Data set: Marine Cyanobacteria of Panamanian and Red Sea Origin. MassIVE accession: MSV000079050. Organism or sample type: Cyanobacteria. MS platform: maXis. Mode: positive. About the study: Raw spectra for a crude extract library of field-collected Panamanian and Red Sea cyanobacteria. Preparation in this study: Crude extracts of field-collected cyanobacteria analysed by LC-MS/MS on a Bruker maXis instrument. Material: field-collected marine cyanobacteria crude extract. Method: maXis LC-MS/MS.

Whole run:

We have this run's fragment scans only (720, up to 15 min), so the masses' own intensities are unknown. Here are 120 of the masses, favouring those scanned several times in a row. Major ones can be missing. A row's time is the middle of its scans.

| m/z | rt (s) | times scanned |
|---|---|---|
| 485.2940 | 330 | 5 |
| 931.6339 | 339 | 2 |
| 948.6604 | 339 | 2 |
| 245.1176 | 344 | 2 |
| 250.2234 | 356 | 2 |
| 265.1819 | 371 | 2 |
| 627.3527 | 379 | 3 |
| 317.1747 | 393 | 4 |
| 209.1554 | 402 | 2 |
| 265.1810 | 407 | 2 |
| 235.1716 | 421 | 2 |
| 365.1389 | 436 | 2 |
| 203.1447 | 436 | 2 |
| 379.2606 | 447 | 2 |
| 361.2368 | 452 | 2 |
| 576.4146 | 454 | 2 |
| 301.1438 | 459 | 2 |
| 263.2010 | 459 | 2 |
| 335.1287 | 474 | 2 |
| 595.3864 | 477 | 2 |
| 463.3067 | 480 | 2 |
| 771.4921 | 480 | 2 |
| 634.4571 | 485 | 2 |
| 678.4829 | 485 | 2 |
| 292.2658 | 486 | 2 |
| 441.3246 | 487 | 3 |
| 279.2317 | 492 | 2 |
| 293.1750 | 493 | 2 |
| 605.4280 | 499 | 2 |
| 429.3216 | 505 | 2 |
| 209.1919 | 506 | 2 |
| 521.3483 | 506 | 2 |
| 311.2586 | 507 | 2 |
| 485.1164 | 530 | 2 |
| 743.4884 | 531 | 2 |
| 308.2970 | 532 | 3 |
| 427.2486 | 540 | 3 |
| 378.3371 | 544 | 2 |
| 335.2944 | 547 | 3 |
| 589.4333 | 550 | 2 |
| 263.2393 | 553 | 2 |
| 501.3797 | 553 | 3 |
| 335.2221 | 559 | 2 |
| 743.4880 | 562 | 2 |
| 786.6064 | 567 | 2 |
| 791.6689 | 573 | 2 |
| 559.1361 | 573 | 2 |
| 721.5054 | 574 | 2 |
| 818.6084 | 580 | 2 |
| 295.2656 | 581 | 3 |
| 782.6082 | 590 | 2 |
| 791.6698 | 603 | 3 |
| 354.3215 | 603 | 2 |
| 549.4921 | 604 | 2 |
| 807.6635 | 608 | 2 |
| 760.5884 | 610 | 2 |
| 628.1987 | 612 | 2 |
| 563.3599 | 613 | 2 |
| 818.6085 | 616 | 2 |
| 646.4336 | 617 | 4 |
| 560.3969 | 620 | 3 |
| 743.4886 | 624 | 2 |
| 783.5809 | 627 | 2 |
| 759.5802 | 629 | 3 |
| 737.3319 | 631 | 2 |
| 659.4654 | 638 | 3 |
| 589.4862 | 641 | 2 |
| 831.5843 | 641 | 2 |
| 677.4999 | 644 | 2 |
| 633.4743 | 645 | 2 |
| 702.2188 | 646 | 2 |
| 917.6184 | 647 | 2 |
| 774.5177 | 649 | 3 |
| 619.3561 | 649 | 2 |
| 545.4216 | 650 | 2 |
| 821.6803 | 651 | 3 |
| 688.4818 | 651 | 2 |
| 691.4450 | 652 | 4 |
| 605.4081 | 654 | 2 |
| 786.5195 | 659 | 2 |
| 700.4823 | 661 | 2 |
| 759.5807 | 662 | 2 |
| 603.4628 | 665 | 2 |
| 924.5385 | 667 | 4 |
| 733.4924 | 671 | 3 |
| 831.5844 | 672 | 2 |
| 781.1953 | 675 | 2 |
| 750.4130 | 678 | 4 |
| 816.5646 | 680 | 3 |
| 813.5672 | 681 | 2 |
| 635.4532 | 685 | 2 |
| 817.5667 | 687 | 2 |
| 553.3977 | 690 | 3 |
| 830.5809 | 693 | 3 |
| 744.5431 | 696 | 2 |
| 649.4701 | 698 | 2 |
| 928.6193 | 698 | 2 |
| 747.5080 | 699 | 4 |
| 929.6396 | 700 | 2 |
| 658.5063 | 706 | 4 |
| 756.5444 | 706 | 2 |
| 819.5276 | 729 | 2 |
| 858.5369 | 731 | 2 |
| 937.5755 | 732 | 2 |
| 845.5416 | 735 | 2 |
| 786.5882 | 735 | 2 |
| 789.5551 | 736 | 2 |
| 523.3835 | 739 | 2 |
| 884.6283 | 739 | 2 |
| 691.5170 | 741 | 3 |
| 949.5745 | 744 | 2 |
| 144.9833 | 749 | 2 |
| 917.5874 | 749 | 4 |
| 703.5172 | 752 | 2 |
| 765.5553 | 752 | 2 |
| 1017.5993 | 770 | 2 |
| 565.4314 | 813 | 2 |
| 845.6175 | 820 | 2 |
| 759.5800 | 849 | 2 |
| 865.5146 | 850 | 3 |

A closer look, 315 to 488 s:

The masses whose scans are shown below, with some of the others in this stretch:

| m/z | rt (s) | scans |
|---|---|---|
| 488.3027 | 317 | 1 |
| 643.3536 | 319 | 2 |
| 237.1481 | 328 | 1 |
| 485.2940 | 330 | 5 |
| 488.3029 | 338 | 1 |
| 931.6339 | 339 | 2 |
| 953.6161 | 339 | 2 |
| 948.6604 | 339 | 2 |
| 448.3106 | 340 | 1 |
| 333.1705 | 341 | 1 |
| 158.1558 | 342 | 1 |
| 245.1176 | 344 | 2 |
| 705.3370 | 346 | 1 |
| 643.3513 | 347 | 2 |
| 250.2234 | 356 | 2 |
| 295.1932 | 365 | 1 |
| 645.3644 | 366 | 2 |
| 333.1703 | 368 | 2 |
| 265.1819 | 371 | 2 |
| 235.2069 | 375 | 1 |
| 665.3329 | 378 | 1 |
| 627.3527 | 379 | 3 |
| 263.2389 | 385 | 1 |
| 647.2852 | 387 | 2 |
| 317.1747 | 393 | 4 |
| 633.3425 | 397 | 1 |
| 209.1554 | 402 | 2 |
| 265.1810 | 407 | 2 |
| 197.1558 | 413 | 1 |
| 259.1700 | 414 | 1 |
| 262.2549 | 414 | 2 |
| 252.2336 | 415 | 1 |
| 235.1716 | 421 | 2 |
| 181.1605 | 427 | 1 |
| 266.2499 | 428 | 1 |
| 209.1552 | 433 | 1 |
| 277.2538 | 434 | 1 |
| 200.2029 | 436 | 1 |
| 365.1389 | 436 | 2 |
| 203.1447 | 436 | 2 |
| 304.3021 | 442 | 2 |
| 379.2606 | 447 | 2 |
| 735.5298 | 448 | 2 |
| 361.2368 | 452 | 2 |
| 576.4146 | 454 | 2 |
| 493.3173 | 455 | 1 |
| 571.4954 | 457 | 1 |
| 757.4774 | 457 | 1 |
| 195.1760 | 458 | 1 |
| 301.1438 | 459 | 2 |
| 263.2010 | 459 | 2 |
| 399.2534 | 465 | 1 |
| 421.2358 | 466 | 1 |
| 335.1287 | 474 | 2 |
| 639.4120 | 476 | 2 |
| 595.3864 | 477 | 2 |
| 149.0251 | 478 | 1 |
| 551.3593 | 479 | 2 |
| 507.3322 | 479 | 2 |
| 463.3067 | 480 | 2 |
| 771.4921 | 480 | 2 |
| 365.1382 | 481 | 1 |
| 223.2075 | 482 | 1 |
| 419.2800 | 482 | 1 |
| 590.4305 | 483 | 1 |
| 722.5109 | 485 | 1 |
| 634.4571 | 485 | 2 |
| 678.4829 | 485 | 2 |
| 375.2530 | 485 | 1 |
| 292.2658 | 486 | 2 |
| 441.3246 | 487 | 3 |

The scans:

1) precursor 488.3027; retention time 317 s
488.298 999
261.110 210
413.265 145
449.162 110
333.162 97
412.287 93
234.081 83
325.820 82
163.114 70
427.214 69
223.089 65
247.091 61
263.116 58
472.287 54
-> Ion formula probably C26H43NNaO6+. This ion alone may not settle the call.

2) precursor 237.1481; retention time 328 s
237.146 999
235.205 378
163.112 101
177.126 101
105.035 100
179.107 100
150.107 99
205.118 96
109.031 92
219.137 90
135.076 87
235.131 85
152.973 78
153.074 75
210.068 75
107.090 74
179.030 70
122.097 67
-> Ion formula probably C14H21O3+.

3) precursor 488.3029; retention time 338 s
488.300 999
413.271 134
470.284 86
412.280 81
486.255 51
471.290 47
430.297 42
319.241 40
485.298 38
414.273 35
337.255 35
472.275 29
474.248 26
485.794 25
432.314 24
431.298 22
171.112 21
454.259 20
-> Tentatively glycocholic acid, CC(CCC(=O)NCC(=O)O)C1CCC2C3C(O)CC4CC(O)CCC4(C)C3CC(O)C12C or a related isomer (C26H43NO6, [M+Na]+). (p = 0.58). Likely class: Steroids and steroid derivatives.
Peak formulas, by exact mass:
  488.300 C26H43NNaO6+ precursor
  470.284 C26H41NNaO5+
  337.255 C24H33O+

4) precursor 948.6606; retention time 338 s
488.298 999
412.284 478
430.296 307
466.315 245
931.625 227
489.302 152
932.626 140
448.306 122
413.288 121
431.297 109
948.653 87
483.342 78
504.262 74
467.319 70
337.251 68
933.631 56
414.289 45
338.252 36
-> Elutes with scan 3, and together they fit one molecule, C26H43NO6, as [M+Na]+ there and [2M+NH4]+ here. That would make the ion C52H90N3O12+.
Peak formulas, by exact mass:
  948.653 C52H90N3O12+ precursor
  932.626 C51H86N3O12+
  931.625 C52H87N2O12+

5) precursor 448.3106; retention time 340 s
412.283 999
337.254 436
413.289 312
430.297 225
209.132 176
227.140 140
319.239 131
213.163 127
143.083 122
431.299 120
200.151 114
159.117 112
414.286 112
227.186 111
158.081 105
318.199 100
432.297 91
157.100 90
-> Likely glycocholic acid, CC(CCC(=O)NCC(=O)O)C1CCC2C3C(O)CC4CC(O)CCC4(C)C3CC(O)C12C or a close isomer (C26H43NO6, [M+H-H2O]+). (p = 0.75).
Peak formulas, by exact mass:
  430.297 C26H40NO4+
  412.283 C26H38NO3+
  337.254 C24H33O+
  319.239 C24H31+
  213.163 C16H21+
  209.132 C16H17+
  159.117 C12H15+
  158.081 C7H12NO3+
  157.100 C12H13+

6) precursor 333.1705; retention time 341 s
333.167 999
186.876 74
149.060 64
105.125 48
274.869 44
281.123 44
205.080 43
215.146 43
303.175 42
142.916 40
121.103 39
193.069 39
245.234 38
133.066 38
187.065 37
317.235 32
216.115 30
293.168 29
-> Ion formula probably C17H26NaO5+. This ion alone may not settle the call.

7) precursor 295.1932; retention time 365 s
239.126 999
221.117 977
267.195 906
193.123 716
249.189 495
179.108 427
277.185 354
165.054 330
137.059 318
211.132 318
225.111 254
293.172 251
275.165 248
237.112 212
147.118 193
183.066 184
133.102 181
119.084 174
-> Ion formula probably C17H27O4+. (p = 0.83).
Peak formulas, by exact mass:
  267.195 C16H27O3+
  239.126 C13H19O4+
  237.112 C13H17O4+
  225.111 C12H17O4+
  221.117 C13H17O3+
  211.132 C12H19O3+
  193.123 C12H17O2+
  183.066 C9H11O4+
  179.108 C11H15O2+
  165.054 C9H9O3+
  147.118 C11H15+
  137.059 C8H9O2+
  133.102 C10H13+
  119.084 C9H11+

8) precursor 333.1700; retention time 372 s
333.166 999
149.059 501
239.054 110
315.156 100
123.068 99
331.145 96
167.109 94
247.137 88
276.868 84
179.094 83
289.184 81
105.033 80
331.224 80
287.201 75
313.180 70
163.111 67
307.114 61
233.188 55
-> Ion formula probably C17H26NaO5+. This ion alone may not settle the call.

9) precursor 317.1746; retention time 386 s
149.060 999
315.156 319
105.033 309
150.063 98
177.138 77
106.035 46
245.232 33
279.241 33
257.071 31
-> Ion formula probably C17H26NaO4+. (p = 0.67).
Peak formulas, by exact mass:
  149.060 C9H9O2+

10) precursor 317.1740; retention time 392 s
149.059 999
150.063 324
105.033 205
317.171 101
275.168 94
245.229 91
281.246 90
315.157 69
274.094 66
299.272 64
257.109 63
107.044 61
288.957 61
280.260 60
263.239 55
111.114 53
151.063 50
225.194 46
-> Ion formula probably C17H26NaO4+. This ion alone may not settle the call. (p = 0.80).
Peak formulas, by exact mass:
  317.171 C17H26NaO4+ precursor
  149.059 C9H9O2+
  105.033 C7H5O+

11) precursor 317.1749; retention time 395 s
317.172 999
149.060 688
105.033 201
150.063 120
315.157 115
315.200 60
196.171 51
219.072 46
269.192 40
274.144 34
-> Ion formula probably C17H26NaO4+. (p = 0.67).
Peak formulas, by exact mass:
  317.172 C17H26NaO4+ precursor
  149.060 C9H9O2+
  105.033 C7H5O+

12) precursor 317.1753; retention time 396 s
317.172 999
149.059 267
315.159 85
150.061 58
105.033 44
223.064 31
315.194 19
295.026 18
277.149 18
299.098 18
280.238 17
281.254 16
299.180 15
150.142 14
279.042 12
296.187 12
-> Ion formula probably C17H26NaO4+. This ion alone may not settle the call. (p = 0.86)

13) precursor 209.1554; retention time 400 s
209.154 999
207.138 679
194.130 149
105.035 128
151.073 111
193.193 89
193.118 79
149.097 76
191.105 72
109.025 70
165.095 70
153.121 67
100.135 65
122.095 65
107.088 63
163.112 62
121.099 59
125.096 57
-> Ion formula probably C13H21O2+. This scan alone may not settle the call.

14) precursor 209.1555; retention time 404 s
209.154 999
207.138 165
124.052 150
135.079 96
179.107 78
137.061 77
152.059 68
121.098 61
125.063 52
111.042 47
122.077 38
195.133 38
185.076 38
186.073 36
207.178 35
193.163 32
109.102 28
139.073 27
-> Ion formula probably C13H21O2+. This scan alone may not settle the call.

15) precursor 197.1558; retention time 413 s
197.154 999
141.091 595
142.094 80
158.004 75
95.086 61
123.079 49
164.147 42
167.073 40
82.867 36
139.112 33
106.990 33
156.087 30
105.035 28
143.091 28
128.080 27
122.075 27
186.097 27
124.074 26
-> Ion C12H21O2+, likely [M+H]+ of C12H20O2; structure open. This scan alone may not settle the call. (p = 0.73).
Peak formulas, by exact mass:
  197.154 C12H21O2+ precursor
  141.091 C8H13O2+
  139.112 C9H15O+
  123.079 C8H11O+
  95.086 C7H11+

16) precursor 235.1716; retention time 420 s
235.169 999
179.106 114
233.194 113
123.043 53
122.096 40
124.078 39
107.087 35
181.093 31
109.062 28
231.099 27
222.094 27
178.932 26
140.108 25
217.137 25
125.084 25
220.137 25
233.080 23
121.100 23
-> Ion formula probably C15H23O2+. This scan alone may not settle the call.

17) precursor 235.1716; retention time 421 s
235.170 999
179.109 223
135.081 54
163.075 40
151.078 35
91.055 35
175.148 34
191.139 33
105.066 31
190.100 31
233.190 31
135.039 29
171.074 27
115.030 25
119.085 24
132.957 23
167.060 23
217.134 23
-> Ion formula probably C15H23O2+. (p = 0.58).
Peak formulas, by exact mass:
  235.170 C15H23O2+ precursor
  179.109 C11H15O2+
  175.148 C13H19+
  163.075 C10H11O2+
  135.081 C9H11O+
  119.085 C9H11+
  91.055 C7H7+

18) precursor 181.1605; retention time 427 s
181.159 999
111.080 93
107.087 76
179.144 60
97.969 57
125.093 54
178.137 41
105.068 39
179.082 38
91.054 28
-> Ion formula probably C12H21O+.

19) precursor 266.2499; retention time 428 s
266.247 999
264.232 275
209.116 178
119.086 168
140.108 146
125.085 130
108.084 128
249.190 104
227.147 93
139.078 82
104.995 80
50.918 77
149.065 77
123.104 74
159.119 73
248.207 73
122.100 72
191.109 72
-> Ion formula probably C17H32NO+.

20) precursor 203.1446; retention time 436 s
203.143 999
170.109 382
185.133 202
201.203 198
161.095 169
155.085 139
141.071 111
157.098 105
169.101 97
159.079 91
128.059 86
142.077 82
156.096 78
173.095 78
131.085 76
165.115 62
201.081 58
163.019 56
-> Ion formula probably C14H19O+. (p = 0.60).
Peak formulas, by exact mass:
  203.143 C14H19O+ precursor
  185.133 C14H17+
  173.095 C12H13O+
  169.101 C13H13+
  161.095 C11H13O+
  159.079 C11H11O+
  155.085 C12H11+
  141.071 C11H9+
  131.085 C10H11+

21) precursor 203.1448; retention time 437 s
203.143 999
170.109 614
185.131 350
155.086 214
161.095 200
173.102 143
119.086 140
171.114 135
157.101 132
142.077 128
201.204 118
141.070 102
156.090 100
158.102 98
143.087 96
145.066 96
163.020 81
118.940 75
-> Ion C14H19O+, likely [M+H]+ of C14H18O; structure open. (p = 0.75).
Peak formulas, by exact mass:
  203.143 C14H19O+ precursor
  185.131 C14H17+
  161.095 C11H13O+
  157.101 C12H13+
  155.086 C12H11+
  145.066 C10H9O+
  143.087 C11H11+
  141.070 C11H9+
  119.086 C9H11+

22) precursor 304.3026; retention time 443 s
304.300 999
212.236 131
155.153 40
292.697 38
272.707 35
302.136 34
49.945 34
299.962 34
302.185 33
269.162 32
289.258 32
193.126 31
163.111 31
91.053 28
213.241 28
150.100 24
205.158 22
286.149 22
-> Ion formula probably C21H38N+.

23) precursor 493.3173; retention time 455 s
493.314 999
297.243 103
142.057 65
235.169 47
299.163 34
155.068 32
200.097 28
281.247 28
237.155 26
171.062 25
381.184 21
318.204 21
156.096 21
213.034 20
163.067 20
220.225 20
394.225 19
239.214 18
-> Ion formula probably C26H46NaO7+. The call may need more than this one scan.

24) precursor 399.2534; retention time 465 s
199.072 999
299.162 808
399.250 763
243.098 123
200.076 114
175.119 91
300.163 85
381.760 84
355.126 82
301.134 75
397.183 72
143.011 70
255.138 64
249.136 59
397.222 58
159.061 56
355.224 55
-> Tentatively Tri(butoxyethyl)phosphate, CCCCOCCOP(=O)(OCCOCCCC)OCCOCCCC or a related isomer (C18H39O7P, [M+H]+). (p = 0.63). Likely class: Organic phosphoric acids and derivatives.
Possible structures for C18H39O7P [M+H]+ (probability):
  Tri(butoxyethyl)phosphate, CCCCOCCOP(=O)(OCCOCCCC)OCCOCCCC, p=76%
  tris[1-(2-methylpropoxy)ethyl] phosphate, CC(C)COC(C)OP(=O)(OC(C)OCC(C)C)OC(C)OCC(C)C, p=6%
  tris(1-propoxypropyl) phosphate, CCCOC(CC)OP(=O)(OC(CC)OCCC)OC(CC)OCCC, p=5%
  not listed, p=13%
Peak formulas, by exact mass:
  399.250 C18H40O7P+ precursor
  355.224 C16H36O6P+
  299.162 C12H28O6P+
  255.138 C10H24O5P+
  243.098 C8H20O6P+
  199.072 C6H16O5P+

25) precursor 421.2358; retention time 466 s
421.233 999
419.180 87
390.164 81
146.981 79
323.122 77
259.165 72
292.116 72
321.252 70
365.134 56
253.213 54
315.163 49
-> Appears at about the same time as scan 24, and together they fit one molecule, C18H39O7P, as [M+H]+ there and [M+Na]+ here. The ion is then C18H39NaO7P+.
Peak formulas, by exact mass:
  421.233 C18H39NaO7P+ precursor
  323.122 C11H25NaO7P+
  146.981 C2H5NaO4P+

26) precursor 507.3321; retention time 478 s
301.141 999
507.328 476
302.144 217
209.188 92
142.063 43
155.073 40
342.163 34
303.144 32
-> Ion formula probably C27H48NaO7+. This ion alone may not settle the call. Some main peaks are unassigned, so the spectrum may be mixed.

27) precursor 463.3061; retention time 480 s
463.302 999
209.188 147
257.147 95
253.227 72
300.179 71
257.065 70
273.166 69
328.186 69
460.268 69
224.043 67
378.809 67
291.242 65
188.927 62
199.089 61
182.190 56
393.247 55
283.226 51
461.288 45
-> Ion formula probably C27H43O6+. This scan alone may not settle the call.

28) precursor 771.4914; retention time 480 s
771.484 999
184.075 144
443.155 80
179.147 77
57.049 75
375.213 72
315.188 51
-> Likely the lipid PS 34:5 (C40H68NO10P, [M+NH4]+). (p = 0.74).
Peak formulas, by exact mass:
  771.484 C40H72N2O10P+ precursor
  443.155 C19H28N2O8P+

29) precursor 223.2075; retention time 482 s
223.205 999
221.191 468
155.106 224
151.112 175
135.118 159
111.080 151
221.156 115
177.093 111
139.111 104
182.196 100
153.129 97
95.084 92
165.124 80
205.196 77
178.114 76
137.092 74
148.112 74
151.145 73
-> Ion formula probably C15H27O+.

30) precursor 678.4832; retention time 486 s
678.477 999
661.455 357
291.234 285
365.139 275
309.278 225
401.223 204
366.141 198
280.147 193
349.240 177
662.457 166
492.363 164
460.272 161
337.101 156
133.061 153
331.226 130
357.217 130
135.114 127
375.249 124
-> Ion formula probably C35H68NO11+. This scan alone may not settle the call. (p = 0.72).
Peak formulas, by exact mass:
  678.477 C35H68NO11+ precursor
  661.455 C35H65O11+
  460.272 C19H42NO11+
  366.141 C14H24NO10+
  357.217 C26H29O+
  331.226 C21H31O3+
  309.278 C20H37O2+
  291.234 C19H31O2+

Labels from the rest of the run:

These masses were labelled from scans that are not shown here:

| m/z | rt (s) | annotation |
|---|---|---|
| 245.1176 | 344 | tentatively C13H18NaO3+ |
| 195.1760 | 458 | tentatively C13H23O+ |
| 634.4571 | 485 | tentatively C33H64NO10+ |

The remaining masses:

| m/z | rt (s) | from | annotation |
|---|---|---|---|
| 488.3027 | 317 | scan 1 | tentatively C26H43NNaO6+ |
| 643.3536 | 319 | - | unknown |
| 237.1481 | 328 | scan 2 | tentatively C14H21O3+ |
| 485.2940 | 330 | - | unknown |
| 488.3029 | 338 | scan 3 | tentatively glycocholic acid or an isomer, C26H43NO6 [M+Na]+ |
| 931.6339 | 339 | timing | probably [2M+H]+ of the molecule that gives 448.3106 (likely glycocholic acid or an isomer) |
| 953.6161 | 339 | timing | probably [2M+Na]+ of the molecule that gives 448.3106 (likely glycocholic acid or an isomer) |
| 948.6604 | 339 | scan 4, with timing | probably [2M+NH4]+ of the molecule that gives 448.3106 (likely glycocholic acid or an isomer) |
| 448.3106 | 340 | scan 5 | likely glycocholic acid or an isomer, C26H43NO6 [M+H-H2O]+ |
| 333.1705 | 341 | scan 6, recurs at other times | tentatively C17H26NaO5+ (perhaps background, or a peak's tail) |
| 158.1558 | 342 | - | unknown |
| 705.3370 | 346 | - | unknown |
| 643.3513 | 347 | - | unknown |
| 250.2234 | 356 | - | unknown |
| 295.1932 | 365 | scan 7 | tentatively C17H27O4+ |
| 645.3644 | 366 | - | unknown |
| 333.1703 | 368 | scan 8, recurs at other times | tentatively C17H26NaO5+ (perhaps background, or a peak's tail) |
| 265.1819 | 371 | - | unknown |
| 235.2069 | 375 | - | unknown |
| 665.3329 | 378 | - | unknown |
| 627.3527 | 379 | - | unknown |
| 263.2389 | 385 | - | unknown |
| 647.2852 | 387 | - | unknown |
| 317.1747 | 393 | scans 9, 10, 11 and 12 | tentatively C17H26NaO4+ |
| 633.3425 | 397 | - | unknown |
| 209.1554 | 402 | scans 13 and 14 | tentatively C13H21O2+ |
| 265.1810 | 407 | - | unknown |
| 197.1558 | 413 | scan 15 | probably C12H20O2 [M+H]+ |
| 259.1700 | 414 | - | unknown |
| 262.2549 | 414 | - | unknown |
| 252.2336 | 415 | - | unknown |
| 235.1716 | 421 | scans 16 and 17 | tentatively C15H23O2+ |
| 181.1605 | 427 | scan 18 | tentatively C12H21O+ |
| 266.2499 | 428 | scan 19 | tentatively C17H32NO+ |
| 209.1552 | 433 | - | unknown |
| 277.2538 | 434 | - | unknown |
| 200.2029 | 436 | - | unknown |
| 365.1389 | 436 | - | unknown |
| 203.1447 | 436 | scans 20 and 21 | probably C14H18O [M+H]+ |
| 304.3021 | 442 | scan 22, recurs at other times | tentatively C21H38N+ (perhaps background, or a peak's tail) |
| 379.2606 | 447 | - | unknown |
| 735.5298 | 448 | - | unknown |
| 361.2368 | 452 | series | probably an ethoxylated polymer, one of a series with steps of C2H4O |
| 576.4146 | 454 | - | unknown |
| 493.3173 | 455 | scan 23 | tentatively C26H46NaO7+, in a PEG-type series, so probably a contaminant |
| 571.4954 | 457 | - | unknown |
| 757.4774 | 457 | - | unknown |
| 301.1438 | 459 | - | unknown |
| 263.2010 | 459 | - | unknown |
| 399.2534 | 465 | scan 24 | tentatively Tri(butoxyethyl)phosphate or an isomer, C18H39O7P [M+H]+, usually a lab contaminant |
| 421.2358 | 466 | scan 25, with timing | probably [M+Na]+ of the molecule that gives 399.2534 (tentatively Tri(butoxyethyl)phosphate or an isomer), usually a lab contaminant |
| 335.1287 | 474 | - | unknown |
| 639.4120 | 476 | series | probably an ethoxylated polymer, one of a series with steps of C2H4O |
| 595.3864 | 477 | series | probably an ethoxylated polymer, one of a series with steps of C2H4O |
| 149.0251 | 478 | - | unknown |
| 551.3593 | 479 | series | probably an ethoxylated polymer, one of a series with steps of C2H4O |
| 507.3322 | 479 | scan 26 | tentatively C27H48NaO7+ (the spectrum may be mixed), in a PEG-type series, so probably a contaminant |
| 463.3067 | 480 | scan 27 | tentatively C27H43O6+, in a PEG-type series, so probably a contaminant |
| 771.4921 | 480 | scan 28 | likely PS 34:5, C40H68NO10P [M+NH4]+ |
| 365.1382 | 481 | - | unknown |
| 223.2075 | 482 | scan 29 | tentatively C15H27O+ |
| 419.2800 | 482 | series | probably an ethoxylated polymer, one of a series with steps of C2H4O |
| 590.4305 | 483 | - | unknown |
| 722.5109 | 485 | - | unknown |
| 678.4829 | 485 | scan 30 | tentatively C35H68NO11+ |
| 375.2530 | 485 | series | probably an ethoxylated polymer, one of a series with steps of C2H4O |
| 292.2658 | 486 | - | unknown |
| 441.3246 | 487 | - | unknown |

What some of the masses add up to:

- At 340 s, 4 masses probably come from one molecule, likely glycocholic acid or an isomer (C26H43NO6): 448.3106 [M+H-H2O]+, 931.6339 [2M+H]+, 953.6161 [2M+Na]+ and 948.6604 [2M+NH4]+.
- At 465 s, 2 masses probably come from one molecule, tentatively Tri(butoxyethyl)phosphate or an isomer (C18H39O7P), usually a lab contaminant: 399.2534 [M+H]+ and 421.2358 [M+Na]+.